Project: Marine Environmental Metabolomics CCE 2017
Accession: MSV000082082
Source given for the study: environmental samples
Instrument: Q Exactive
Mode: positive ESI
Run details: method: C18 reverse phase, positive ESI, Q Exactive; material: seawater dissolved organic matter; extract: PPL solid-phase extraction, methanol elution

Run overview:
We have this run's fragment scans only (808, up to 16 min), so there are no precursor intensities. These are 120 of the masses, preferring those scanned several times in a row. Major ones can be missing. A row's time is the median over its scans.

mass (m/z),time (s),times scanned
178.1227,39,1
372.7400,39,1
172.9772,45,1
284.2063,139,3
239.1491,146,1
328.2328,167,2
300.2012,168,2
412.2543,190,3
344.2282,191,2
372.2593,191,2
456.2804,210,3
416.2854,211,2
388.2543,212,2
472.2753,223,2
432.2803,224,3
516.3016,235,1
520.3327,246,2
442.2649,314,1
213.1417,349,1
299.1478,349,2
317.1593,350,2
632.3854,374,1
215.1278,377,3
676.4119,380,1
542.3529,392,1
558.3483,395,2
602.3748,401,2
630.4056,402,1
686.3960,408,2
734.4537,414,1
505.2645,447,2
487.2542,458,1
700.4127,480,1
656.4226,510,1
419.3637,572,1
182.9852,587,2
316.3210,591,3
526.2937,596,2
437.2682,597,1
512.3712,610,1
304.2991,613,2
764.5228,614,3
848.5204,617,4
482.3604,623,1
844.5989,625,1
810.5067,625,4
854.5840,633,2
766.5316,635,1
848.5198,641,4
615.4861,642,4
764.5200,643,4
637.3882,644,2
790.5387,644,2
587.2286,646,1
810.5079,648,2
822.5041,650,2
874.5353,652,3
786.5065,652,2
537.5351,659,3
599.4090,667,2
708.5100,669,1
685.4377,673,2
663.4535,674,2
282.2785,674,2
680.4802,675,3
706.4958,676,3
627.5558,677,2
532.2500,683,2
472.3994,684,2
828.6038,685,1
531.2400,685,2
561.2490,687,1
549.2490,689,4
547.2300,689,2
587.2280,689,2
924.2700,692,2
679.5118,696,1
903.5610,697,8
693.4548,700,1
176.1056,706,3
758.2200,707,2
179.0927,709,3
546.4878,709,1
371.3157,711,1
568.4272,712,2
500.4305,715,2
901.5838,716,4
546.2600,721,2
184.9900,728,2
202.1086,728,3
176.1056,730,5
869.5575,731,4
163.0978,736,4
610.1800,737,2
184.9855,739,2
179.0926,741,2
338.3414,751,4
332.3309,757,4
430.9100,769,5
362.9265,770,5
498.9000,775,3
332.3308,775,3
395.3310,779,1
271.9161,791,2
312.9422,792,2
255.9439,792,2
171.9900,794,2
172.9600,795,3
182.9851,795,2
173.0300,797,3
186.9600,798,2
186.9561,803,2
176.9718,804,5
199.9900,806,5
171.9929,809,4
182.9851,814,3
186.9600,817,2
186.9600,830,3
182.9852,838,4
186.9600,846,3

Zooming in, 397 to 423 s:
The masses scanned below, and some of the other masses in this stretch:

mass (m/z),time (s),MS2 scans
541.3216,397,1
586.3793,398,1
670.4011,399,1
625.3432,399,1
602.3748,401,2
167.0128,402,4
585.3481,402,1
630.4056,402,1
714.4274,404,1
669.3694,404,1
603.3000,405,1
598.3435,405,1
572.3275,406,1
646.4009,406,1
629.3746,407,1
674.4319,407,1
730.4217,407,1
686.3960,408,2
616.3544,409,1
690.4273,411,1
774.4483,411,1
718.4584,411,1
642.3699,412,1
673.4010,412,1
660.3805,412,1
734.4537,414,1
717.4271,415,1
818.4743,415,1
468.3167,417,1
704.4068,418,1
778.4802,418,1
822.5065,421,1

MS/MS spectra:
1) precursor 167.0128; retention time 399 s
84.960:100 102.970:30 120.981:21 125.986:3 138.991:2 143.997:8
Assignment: Reads as inorganic or metal-containing ion.

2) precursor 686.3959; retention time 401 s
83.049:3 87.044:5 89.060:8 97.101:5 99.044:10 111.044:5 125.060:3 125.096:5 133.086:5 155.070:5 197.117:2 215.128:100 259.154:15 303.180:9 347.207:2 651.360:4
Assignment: Ion C31H60NO15+, likely [M+NH4]+ of C31H56O15; structure open.
Peak formulas, by exact mass:
- 87.044 = C4H7O2+
- 89.060 = C4H9O2+
- 97.101 = C7H13+
- 99.044 = C5H7O2+
- 111.044 = C6H7O2+
- 125.096 = C8H13O+
- 133.086 = C6H13O3+
- 155.070 = C8H11O3+
- 215.128 = C11H19O4+
- 259.154 = C13H23O5+
- 303.180 = C15H27O6+

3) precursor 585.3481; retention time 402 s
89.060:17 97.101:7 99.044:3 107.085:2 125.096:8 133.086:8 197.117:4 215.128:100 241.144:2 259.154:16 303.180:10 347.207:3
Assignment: Ion C27H53O13+, likely [M+H]+ of C27H52O13; structure open.
Peak formulas, by exact mass:
- 89.060 = C4H9O2+
- 97.101 = C7H13+
- 125.096 = C8H13O+
- 133.086 = C6H13O3+
- 215.128 = C11H19O4+
- 259.154 = C13H23O5+
- 303.180 = C15H27O6+
Chance of each structure for C27H52O13 [M+H]+:
- O=C(O)CCCCCCCC(=O)OCCOCCOCCOCCOCCOCCOCCOCCOCCO (in silico) (9%)
- O=C(CCCCCCCC(=O)OCCOCCOCCOCCOCCO)OCCOCCOCCOCCO (in silico) (8%)
- not listed (83%)

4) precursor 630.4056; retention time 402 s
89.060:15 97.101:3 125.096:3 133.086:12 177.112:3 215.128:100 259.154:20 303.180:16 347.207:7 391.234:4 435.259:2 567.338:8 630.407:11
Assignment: Ion C29H60NO13+, likely [M+NH4]+ of C29H56O13; structure open.
Peak formulas, by exact mass:
- 89.060 = C4H9O2+
- 133.086 = C6H13O3+
- 215.128 = C11H19O4+
- 259.154 = C13H23O5+
- 303.180 = C15H27O6+
- 567.338 = C27H51O12+
- 630.407 = C29H60NO13+ (precursor)

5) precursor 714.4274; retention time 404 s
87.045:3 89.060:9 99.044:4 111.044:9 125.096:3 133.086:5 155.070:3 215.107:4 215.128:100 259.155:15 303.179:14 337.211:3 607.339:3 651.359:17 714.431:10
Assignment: Candidate ion formulas, none certain: C33H64NO15+, score 0.65. Top candidate: [M+NH4]+ of C33H60O15. Under C33H64NO15+: fragment formulas: 651.359 C31H55O14+, 303.179 C15H27O6+, 259.155 C13H23O5+, 215.128 C11H19O4+, 133.086 C6H13O3+, 111.044 C6H7O2+, 89.060 C4H9O2+. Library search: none.

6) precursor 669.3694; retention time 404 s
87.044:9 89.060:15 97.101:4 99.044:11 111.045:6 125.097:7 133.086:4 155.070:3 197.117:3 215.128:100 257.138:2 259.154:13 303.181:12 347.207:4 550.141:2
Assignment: Comes out with scan 2, and the two masses fit one molecule, C31H56O15, as [M+NH4]+ there and [M+H]+ here. The ion is then C31H57O15+.
Peak formulas, by exact mass:
- 87.044 = C4H7O2+
- 89.060 = C4H9O2+
- 97.101 = C7H13+
- 99.044 = C5H7O2+
- 111.045 = C6H7O2+
- 125.097 = C8H13O+
- 133.086 = C6H13O3+
- 215.128 = C11H19O4+
- 259.154 = C13H23O5+
- 303.181 = C15H27O6+

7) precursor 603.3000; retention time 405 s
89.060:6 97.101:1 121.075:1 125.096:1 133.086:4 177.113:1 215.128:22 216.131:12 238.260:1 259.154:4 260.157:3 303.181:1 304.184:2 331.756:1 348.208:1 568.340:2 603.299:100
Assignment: Ion C27H48NaO13+, likely [M+Na]+ of C27H48O13; structure open. This ion alone may not settle the call.
Peak formulas, by exact mass:
- 89.060 = C4H9O2+
- 125.096 = C8H13O+
- 133.086 = C6H13O3+
- 177.113 = C8H17O4+
- 215.128 = C11H19O4+
- 259.154 = C13H23O5+
- 303.181 = C15H27O6+
- 603.299 = C27H48NaO13+ (precursor)

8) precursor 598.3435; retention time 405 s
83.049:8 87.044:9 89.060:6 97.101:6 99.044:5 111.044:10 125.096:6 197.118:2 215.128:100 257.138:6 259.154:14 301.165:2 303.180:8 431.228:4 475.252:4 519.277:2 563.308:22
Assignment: Comes out with scan 7, and together they fit one molecule, C27H48O13, as [M+Na]+ there and [M+NH4]+ here. That would make the ion C27H52NO13+.
Peak formulas, by exact mass:
- 83.049 = C5H7O+
- 87.044 = C4H7O2+
- 89.060 = C4H9O2+
- 97.101 = C7H13+
- 99.044 = C5H7O2+
- 111.044 = C6H7O2+
- 125.096 = C8H13O+
- 215.128 = C11H19O4+
- 257.138 = C13H21O5+
- 259.154 = C13H23O5+
- 303.180 = C15H27O6+
- 563.308 = C27H47O12+

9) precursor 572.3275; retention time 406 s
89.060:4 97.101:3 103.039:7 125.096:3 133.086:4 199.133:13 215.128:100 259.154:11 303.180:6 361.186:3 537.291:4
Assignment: Ion C25H50NO13+, likely [M+NH4]+ of C25H46O13; structure open.
Peak formulas, by exact mass:
- 89.060 = C4H9O2+
- 103.039 = C4H7O3+
- 199.133 = C11H19O3+
- 215.128 = C11H19O4+
- 259.154 = C13H23O5+
- 303.180 = C15H27O6+
- 537.291 = C25H45O12+
Chance of each structure for C25H46O13 [M+NH4]+:
- O=C(O)CCCCCCCC(=O)OCCOCCOCCOCCOCCOCCOCCOCC(=O)O (in silico) (9%)
- O=COCOCCOCCOCCOCCOCCOCCOCCOC(=O)CCCCCCCC(=O)O (in silico) (3%)
- not listed (88%)

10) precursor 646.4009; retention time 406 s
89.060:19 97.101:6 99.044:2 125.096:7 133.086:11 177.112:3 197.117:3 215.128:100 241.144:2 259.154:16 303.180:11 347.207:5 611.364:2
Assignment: Ion C29H60NO14+, likely [M+NH4]+ of C29H56O14; structure open.
Peak formulas, by exact mass:
- 89.060 = C4H9O2+
- 97.101 = C7H13+
- 125.096 = C8H13O+
- 133.086 = C6H13O3+
- 215.128 = C11H19O4+
- 259.154 = C13H23O5+
- 303.180 = C15H27O6+
- 347.207 = C17H31O7+
Chance of each structure for C29H56O14 [M+NH4]+:
- O=C(O)CCCCCCCC(=O)OCCOCCOCCOCCOCCOCCOCCOCCOCCOCCO (in silico) (16%)
- not listed (84%)

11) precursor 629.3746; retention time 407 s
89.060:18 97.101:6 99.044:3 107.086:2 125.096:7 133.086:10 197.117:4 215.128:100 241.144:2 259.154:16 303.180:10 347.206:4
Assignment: Appears at about the same time as scan 10, and the two masses fit one molecule, C29H56O14, as [M+NH4]+ there and [M+H]+ here. The ion is then C29H57O14+.
Peak formulas, by exact mass:
- 89.060 = C4H9O2+
- 97.101 = C7H13+
- 125.096 = C8H13O+
- 133.086 = C6H13O3+
- 215.128 = C11H19O4+
- 259.154 = C13H23O5+
- 303.180 = C15H27O6+
Chance of each structure for C29H56O14 [M+H]+:
- O=C(O)CCCCCCCC(=O)OCCOCCOCCOCCOCCOCCOCCOCCOCCOCCO (in silico) (14%)
- O=C(CCCCCCCC(=O)OCCOCCOCCOCCOCCO)OCCOCCOCCOCCOCCO (in silico) (3%)
- O=C(CCCCCCCC(=O)OCCOCCOCCOCCOCCOCCO)OCCOCCOCCOCCO (in silico) (3%)
- not listed (80%)

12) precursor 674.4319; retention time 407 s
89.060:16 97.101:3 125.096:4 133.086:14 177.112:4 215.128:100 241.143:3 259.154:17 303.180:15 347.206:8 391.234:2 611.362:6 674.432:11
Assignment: Ion C31H64NO14+, likely [M+NH4]+ of C31H60O14; structure open.
Peak formulas, by exact mass:
- 89.060 = C4H9O2+
- 133.086 = C6H13O3+
- 215.128 = C11H19O4+
- 259.154 = C13H23O5+
- 303.180 = C15H27O6+
- 347.206 = C17H31O7+
- 611.362 = C29H55O13+
- 674.432 = C31H64NO14+ (precursor)

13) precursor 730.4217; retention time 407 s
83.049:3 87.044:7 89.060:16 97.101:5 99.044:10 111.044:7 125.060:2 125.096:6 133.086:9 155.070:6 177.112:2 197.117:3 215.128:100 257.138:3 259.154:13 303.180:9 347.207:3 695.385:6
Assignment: Candidate ion formulas, none certain: C33H64NO16+, score 0.58. Top candidate: [M+NH4]+ of C33H60O16. Under C33H64NO16+: fragments: 695.385 C33H59O15+, 303.180 C15H27O6+, 259.154 C13H23O5+, 215.128 C11H19O4+, 155.070 C8H11O3+, 133.086 C6H13O3+, 125.096 C8H13O+, 111.044 C6H7O2+, 99.044 C5H7O2+, 97.101 C7H13+, 89.060 C4H9O2+, 87.044 C4H7O2+. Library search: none.

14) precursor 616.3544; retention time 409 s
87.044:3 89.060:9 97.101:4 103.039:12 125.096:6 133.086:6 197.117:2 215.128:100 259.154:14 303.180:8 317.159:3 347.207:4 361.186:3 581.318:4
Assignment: Ion C27H54NO14+, likely [M+NH4]+ of C27H50O14; structure open. Likely class: Carboxylic acids and derivatives.
Peak formulas, by exact mass:
- 89.060 = C4H9O2+
- 97.101 = C7H13+
- 103.039 = C4H7O3+
- 125.096 = C8H13O+
- 133.086 = C6H13O3+
- 215.128 = C11H19O4+
- 259.154 = C13H23O5+
- 303.180 = C15H27O6+

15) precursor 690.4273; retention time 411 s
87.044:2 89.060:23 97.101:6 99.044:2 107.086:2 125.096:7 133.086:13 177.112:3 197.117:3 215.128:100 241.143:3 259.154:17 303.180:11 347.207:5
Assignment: Ion C31H64NO15+, likely [M+NH4]+ of C31H60O15; structure open.
Peak formulas, by exact mass:
- 89.060 = C4H9O2+
- 97.101 = C7H13+
- 125.096 = C8H13O+
- 133.086 = C6H13O3+
- 215.128 = C11H19O4+
- 259.154 = C13H23O5+
- 303.180 = C15H27O6+
- 347.207 = C17H31O7+
Chance of each structure for C31H60O15 [M+NH4]+:
- O=C(O)CCCCCCCC(=O)OCCOCCOCCOCCOCCOCCOCCOCCOCCOCCOCCO (in silico) (20%)
- not listed (80%)

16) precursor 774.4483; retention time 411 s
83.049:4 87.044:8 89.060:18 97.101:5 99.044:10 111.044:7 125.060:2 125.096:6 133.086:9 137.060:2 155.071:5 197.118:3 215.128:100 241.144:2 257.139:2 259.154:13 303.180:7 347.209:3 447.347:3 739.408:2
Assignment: Small ions: 133.086 C6H13O3+, 125.096 C8H13O+, 111.044 C6H7O2+, 99.044 C5H7O2+, 97.101 C7H13+, 89.060 C4H9O2+, 87.044 C4H7O2+. No confident formula. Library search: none.

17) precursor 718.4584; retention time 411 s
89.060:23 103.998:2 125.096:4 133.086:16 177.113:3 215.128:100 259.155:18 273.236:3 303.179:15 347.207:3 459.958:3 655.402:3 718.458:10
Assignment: Ion C33H68NO15+, likely [M+NH4]+ of C33H64O15; structure open.
Peak formulas, by exact mass:
- 89.060 = C4H9O2+
- 125.096 = C8H13O+
- 133.086 = C6H13O3+
- 215.128 = C11H19O4+
- 259.155 = C13H23O5+
- 303.179 = C15H27O6+
- 718.458 = C33H68NO15+ (precursor)

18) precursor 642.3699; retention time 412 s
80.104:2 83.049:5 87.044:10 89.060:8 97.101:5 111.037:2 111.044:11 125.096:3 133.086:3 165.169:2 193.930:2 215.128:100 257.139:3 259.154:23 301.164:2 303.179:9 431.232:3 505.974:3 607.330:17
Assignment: Tentative composition C29H56NO14+.
Peak formulas, by exact mass:
- 83.049 = C5H7O+
- 87.044 = C4H7O2+
- 89.060 = C4H9O2+
- 97.101 = C7H13+
- 111.044 = C6H7O2+
- 215.128 = C11H19O4+
- 259.154 = C13H23O5+
- 303.179 = C15H27O6+

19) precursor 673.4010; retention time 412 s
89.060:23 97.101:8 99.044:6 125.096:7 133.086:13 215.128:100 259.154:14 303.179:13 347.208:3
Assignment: Comes out with scan 15, and the two masses fit one molecule, C31H60O15, as [M+NH4]+ there and [M+H]+ here. The ion is then C31H61O15+.
Peak formulas, by exact mass:
- 89.060 = C4H9O2+
- 97.101 = C7H13+
- 99.044 = C5H7O2+
- 125.096 = C8H13O+
- 133.086 = C6H13O3+
- 215.128 = C11H19O4+
- 259.154 = C13H23O5+
- 303.179 = C15H27O6+

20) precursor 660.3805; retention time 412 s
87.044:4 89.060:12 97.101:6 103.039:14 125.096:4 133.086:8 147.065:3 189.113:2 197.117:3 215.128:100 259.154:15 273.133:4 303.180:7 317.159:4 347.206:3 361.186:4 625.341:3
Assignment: Ion C29H58NO15+, likely [M+NH4]+ of C29H54O15; structure open. Likely class: Carboxylic acids and derivatives.
Peak formulas, by exact mass:
- 89.060 = C4H9O2+
- 97.101 = C7H13+
- 103.039 = C4H7O3+
- 125.096 = C8H13O+
- 133.086 = C6H13O3+
- 215.128 = C11H19O4+
- 259.154 = C13H23O5+
- 303.180 = C15H27O6+
- 317.159 = C15H25O7+
Chance of each structure for C29H54O15 [M+NH4]+:
- O=C(O)CCCCCCCC(=O)OCCOCCOCCOCCOCCOCCOCCOCCOCCOCC(=O)O (in silico) (22%)
- not listed (78%)

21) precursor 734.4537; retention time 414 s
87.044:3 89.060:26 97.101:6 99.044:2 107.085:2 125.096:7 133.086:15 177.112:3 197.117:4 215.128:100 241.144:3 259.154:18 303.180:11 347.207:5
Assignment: Ion C33H68NO16+, likely [M+NH4]+ of C33H64O16; structure open.
Peak formulas, by exact mass:
- 89.060 = C4H9O2+
- 97.101 = C7H13+
- 125.096 = C8H13O+
- 133.086 = C6H13O3+
- 215.128 = C11H19O4+
- 259.154 = C13H23O5+
- 303.180 = C15H27O6+
- 347.207 = C17H31O7+

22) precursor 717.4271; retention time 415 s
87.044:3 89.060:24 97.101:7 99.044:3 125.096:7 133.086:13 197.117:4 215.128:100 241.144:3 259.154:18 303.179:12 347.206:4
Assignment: Comes out with scan 21, and together they fit one molecule, C33H64O16, as [M+NH4]+ there and [M+H]+ here. So this ion is probably C33H65O16+.
Peak formulas, by exact mass:
- 89.060 = C4H9O2+
- 97.101 = C7H13+
- 125.096 = C8H13O+
- 133.086 = C6H13O3+
- 215.128 = C11H19O4+
- 259.154 = C13H23O5+
- 303.179 = C15H27O6+

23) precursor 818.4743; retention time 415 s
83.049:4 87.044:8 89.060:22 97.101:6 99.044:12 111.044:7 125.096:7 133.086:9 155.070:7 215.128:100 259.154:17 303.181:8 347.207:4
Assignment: Small ions: 155.070 C8H11O3+, 133.086 C6H13O3+, 125.096 C8H13O+, 111.044 C6H7O2+, 99.044 C5H7O2+, 97.101 C7H13+, 89.060 C4H9O2+, 87.044 C4H7O2+. No confident formula. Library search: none.

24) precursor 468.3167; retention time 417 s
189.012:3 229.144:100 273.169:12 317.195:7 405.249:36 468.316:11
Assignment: Candidate ion formulas, none certain: C22H46NO9+, score 0.43. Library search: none.

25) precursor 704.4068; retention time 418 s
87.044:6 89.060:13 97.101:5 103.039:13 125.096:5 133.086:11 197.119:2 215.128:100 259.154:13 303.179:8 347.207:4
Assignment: Ion C31H62NO16+, likely [M+NH4]+ of C31H58O16; structure open. Likely class: Carboxylic acids and derivatives.
Peak formulas, by exact mass:
- 87.044 = C4H7O2+
- 89.060 = C4H9O2+
- 97.101 = C7H13+
- 103.039 = C4H7O3+
- 125.096 = C8H13O+
- 133.086 = C6H13O3+
- 215.128 = C11H19O4+
- 259.154 = C13H23O5+
- 303.179 = C15H27O6+
Chance of each structure for C31H58O16 [M+NH4]+:
- O=C(O)CCCCCCCC(=O)OCCOCCOCCOCCOCCOCCOCCOCCOCCOCCOCC(=O)O (in silico) (22%)
- not listed (78%)

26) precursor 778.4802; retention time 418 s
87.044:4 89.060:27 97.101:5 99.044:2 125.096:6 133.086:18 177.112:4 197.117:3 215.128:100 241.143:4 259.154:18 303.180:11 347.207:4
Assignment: Ion C35H72NO17+, likely [M+NH4]+ of C35H68O17; structure open.
Peak formulas, by exact mass:
- 87.044 = C4H7O2+
- 89.060 = C4H9O2+
- 97.101 = C7H13+
- 125.096 = C8H13O+
- 133.086 = C6H13O3+
- 177.112 = C8H17O4+
- 215.128 = C11H19O4+
- 259.154 = C13H23O5+
- 303.180 = C15H27O6+
Chance of each structure for C35H68O17 [M+NH4]+:
- O=C(O)CCCCCCCC(=O)OCCOCCOCCOCCOCCOCCOCCOCCOCCOCCOCCOCCOCCO (in silico) (22%)
- not listed (78%)

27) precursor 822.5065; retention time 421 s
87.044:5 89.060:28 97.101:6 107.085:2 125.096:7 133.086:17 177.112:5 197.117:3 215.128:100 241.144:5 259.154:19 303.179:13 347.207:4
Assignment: Ion C37H76NO18+, likely [M+NH4]+ of C37H72O18; structure open.
Peak formulas, by exact mass:
- 87.044 = C4H7O2+
- 89.060 = C4H9O2+
- 97.101 = C7H13+
- 125.096 = C8H13O+
- 133.086 = C6H13O3+
- 177.112 = C8H17O4+
- 215.128 = C11H19O4+
- 241.144 = C13H21O4+
- 259.154 = C13H23O5+
- 303.179 = C15H27O6+
Chance of each structure for C37H72O18 [M+NH4]+:
- O=C(O)CCCCCCCC(=O)OCCOCCOCCOCCOCCOCCOCCOCCOCCOCCOCCOCCOCCOCCO (in silico) (17%)
- not listed (83%)

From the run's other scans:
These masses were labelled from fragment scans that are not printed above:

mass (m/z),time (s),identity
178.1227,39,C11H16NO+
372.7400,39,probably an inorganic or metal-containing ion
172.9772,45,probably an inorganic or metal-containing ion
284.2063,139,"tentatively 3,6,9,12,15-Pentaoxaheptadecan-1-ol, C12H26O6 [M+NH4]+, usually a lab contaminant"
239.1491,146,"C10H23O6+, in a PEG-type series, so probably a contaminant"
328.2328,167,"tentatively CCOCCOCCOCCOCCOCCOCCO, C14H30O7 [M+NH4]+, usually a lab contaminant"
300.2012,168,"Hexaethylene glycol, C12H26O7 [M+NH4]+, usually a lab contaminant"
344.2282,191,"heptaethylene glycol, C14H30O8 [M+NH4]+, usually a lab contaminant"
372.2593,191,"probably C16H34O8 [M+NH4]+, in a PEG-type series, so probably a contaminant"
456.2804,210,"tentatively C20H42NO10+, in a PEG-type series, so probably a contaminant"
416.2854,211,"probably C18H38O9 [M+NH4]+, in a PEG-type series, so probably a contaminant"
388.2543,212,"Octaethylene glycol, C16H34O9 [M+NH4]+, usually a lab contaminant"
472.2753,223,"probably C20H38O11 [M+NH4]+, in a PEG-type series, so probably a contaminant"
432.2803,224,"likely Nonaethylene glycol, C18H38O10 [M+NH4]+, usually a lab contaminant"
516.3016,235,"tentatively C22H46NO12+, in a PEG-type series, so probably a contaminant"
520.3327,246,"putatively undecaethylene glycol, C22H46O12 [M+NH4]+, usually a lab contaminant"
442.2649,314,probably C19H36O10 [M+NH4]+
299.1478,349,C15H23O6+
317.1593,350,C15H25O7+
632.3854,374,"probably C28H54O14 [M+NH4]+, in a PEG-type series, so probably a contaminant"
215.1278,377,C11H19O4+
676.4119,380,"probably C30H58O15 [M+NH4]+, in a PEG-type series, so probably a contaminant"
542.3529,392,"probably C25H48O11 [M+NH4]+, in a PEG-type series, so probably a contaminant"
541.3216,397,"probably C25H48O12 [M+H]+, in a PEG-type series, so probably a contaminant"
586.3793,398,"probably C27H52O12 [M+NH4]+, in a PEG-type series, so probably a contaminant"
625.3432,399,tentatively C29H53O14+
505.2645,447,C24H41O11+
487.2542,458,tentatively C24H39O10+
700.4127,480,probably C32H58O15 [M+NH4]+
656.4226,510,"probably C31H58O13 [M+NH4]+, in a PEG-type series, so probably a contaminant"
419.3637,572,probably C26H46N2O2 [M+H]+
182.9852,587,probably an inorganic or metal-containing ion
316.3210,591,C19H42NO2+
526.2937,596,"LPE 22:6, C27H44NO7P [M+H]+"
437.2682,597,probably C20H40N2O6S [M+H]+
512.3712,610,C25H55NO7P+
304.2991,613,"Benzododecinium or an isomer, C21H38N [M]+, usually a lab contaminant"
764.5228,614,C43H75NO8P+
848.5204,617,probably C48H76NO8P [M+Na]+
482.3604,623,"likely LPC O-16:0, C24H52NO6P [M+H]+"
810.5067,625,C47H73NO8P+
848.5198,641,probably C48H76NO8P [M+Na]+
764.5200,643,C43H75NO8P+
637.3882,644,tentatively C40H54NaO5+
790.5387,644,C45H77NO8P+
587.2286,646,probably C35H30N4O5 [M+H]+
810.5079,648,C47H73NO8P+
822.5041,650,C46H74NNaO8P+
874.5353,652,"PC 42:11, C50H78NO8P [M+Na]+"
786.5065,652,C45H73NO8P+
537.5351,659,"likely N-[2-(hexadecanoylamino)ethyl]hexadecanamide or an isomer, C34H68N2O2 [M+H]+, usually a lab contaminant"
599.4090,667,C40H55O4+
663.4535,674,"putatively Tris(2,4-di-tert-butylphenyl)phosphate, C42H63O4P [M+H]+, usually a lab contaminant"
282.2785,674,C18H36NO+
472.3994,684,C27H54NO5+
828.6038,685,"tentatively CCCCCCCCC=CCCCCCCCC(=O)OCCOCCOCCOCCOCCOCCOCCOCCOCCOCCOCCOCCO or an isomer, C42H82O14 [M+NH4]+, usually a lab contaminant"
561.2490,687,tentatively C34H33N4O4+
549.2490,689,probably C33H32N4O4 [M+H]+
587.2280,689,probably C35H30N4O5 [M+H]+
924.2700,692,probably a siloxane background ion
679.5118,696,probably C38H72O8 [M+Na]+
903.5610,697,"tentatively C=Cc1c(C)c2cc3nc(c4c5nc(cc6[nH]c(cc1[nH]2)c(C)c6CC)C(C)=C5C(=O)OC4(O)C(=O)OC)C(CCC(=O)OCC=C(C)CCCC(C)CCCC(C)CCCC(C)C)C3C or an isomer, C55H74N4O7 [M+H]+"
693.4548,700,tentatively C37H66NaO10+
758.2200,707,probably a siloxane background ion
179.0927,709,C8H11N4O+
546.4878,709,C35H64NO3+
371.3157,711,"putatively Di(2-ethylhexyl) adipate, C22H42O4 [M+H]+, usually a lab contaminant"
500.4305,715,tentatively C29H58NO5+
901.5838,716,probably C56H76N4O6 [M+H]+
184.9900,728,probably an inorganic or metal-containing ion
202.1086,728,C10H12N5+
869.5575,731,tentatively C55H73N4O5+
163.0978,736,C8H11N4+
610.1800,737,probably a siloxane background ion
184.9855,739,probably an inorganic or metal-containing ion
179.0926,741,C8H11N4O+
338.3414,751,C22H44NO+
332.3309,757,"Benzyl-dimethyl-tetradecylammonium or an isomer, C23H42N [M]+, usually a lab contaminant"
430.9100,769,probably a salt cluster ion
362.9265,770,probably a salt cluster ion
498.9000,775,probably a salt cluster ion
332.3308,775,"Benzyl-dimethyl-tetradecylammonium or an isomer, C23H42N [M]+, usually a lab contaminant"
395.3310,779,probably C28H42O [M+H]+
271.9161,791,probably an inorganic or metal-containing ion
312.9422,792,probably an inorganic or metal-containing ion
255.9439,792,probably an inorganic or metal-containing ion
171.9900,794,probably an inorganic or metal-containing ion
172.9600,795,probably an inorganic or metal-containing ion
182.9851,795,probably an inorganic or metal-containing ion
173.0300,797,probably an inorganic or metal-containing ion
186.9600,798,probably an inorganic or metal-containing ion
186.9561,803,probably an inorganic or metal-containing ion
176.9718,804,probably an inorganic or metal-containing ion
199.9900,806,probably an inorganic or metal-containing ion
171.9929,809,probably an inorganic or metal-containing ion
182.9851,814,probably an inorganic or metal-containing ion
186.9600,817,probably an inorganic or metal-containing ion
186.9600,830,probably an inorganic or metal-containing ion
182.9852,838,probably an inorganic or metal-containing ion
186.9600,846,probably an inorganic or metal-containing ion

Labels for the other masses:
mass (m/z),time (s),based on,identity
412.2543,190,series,"probably an ethoxylated polymer, in a series with steps of C2H4O"
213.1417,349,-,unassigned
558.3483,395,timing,"probably [M+NH4]+ of the molecule that gives 541.3216 (C25H48O12), in a PEG-type series, so probably a contaminant"
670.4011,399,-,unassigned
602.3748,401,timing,"probably [M+NH4]+ of the molecule that gives 585.3481 (C27H52O13), in a PEG-type series, so probably a contaminant"
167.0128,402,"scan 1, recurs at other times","probably an inorganic or metal-containing ion (perhaps background, or a peak's tail)"
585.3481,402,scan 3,"probably C27H52O13 [M+H]+, in a PEG-type series, so probably a contaminant"
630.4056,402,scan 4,"probably C29H56O13 [M+NH4]+, in a PEG-type series, so probably a contaminant"
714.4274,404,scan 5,unassigned
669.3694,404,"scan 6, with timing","probably [M+H]+ of the molecule that gives 686.3960 (C31H56O15), in a PEG-type series, so probably a contaminant"
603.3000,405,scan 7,probably C27H48O13 [M+Na]+
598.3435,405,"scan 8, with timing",probably [M+NH4]+ of the molecule that gives 603.3000 (C27H48O13)
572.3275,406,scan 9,probably C25H46O13 [M+NH4]+
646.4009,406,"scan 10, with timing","probably [M+NH4]+ of the molecule that gives 629.3746 (C29H56O14), in a PEG-type series, so probably a contaminant"
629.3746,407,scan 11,"probably C29H56O14 [M+H]+, in a PEG-type series, so probably a contaminant"
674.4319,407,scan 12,"probably C31H60O14 [M+NH4]+, in a PEG-type series, so probably a contaminant"
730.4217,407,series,"probably an ethoxylated polymer, in a series with steps of C2H4O"
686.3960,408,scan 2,"probably C31H56O15 [M+NH4]+, in a PEG-type series, so probably a contaminant"
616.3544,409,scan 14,probably C27H50O14 [M+NH4]+
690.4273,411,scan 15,"probably C31H60O15 [M+NH4]+, in a PEG-type series, so probably a contaminant"
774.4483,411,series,"probably an ethoxylated polymer, in a series with steps of C2H4O"
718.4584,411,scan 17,"probably C33H64O15 [M+NH4]+, in a PEG-type series, so probably a contaminant"
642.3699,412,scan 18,"tentatively C29H56NO14+, in a PEG-type series, so probably a contaminant"
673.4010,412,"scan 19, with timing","probably [M+H]+ of the molecule that gives 690.4273 (C31H60O15), in a PEG-type series, so probably a contaminant"
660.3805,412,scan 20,probably C29H54O15 [M+NH4]+
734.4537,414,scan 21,"probably C33H64O16 [M+NH4]+, in a PEG-type series, so probably a contaminant"
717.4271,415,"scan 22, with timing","probably [M+H]+ of the molecule that gives 734.4537 (C33H64O16), in a PEG-type series, so probably a contaminant"
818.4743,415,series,"probably an ethoxylated polymer, in a series with steps of C2H4O"
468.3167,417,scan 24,unassigned
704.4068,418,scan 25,probably C31H58O16 [M+NH4]+
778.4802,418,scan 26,"probably C35H68O17 [M+NH4]+, in a PEG-type series, so probably a contaminant"
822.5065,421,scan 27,"probably C37H72O18 [M+NH4]+, in a PEG-type series, so probably a contaminant"
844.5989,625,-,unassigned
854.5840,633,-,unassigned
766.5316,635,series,"probably an ethoxylated polymer, in a series with steps of C2H4O"
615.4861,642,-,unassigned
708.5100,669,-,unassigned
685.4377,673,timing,"probably [M+Na]+ of the molecule that gives 663.4535 (putatively Tris(2,4-di-tert-butylphenyl)phosphate), usually a lab contaminant"
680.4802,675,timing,"probably [M+NH4]+ of the molecule that gives 663.4535 (putatively Tris(2,4-di-tert-butylphenyl)phosphate), usually a lab contaminant"
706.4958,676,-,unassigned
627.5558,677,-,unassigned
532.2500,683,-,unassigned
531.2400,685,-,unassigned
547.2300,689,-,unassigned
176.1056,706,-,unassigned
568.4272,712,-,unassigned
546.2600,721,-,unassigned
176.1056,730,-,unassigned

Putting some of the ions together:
- At 397 s, 2 masses probably come from one molecule, C25H48O12, in a PEG-type series, so probably a contaminant: 541.3216 [M+H]+ and 558.3483 [M+NH4]+.
- At 402 s, 2 masses probably come from one molecule, C27H52O13, in a PEG-type series, so probably a contaminant: 585.3481 [M+H]+ and 602.3748 [M+NH4]+.
- At 405 s, 2 masses probably come from one molecule, C27H48O13: 603.3000 [M+Na]+ and 598.3435 [M+NH4]+.
- At 407 s, 2 masses probably come from one molecule, C29H56O14, in a PEG-type series, so probably a contaminant: 629.3746 [M+H]+ and 646.4009 [M+NH4]+.
- At 408 s, 2 masses probably come from one molecule, C31H56O15, in a PEG-type series, so probably a contaminant: 686.3960 [M+NH4]+ and 669.3694 [M+H]+.
- At 411 s, 2 masses probably come from one molecule, C31H60O15, in a PEG-type series, so probably a contaminant: 690.4273 [M+NH4]+ and 673.4010 [M+H]+.
- At 414 s, 2 masses probably come from one molecule, C33H64O16, in a PEG-type series, so probably a contaminant: 734.4537 [M+NH4]+ and 717.4271 [M+H]+.
- At 674 s, 3 masses probably come from one molecule, putatively Tris(2,4-di-tert-butylphenyl)phosphate (C42H63O4P), usually a lab contaminant: 663.4535 [M+H]+, 685.4377 [M+Na]+ and 680.4802 [M+NH4]+.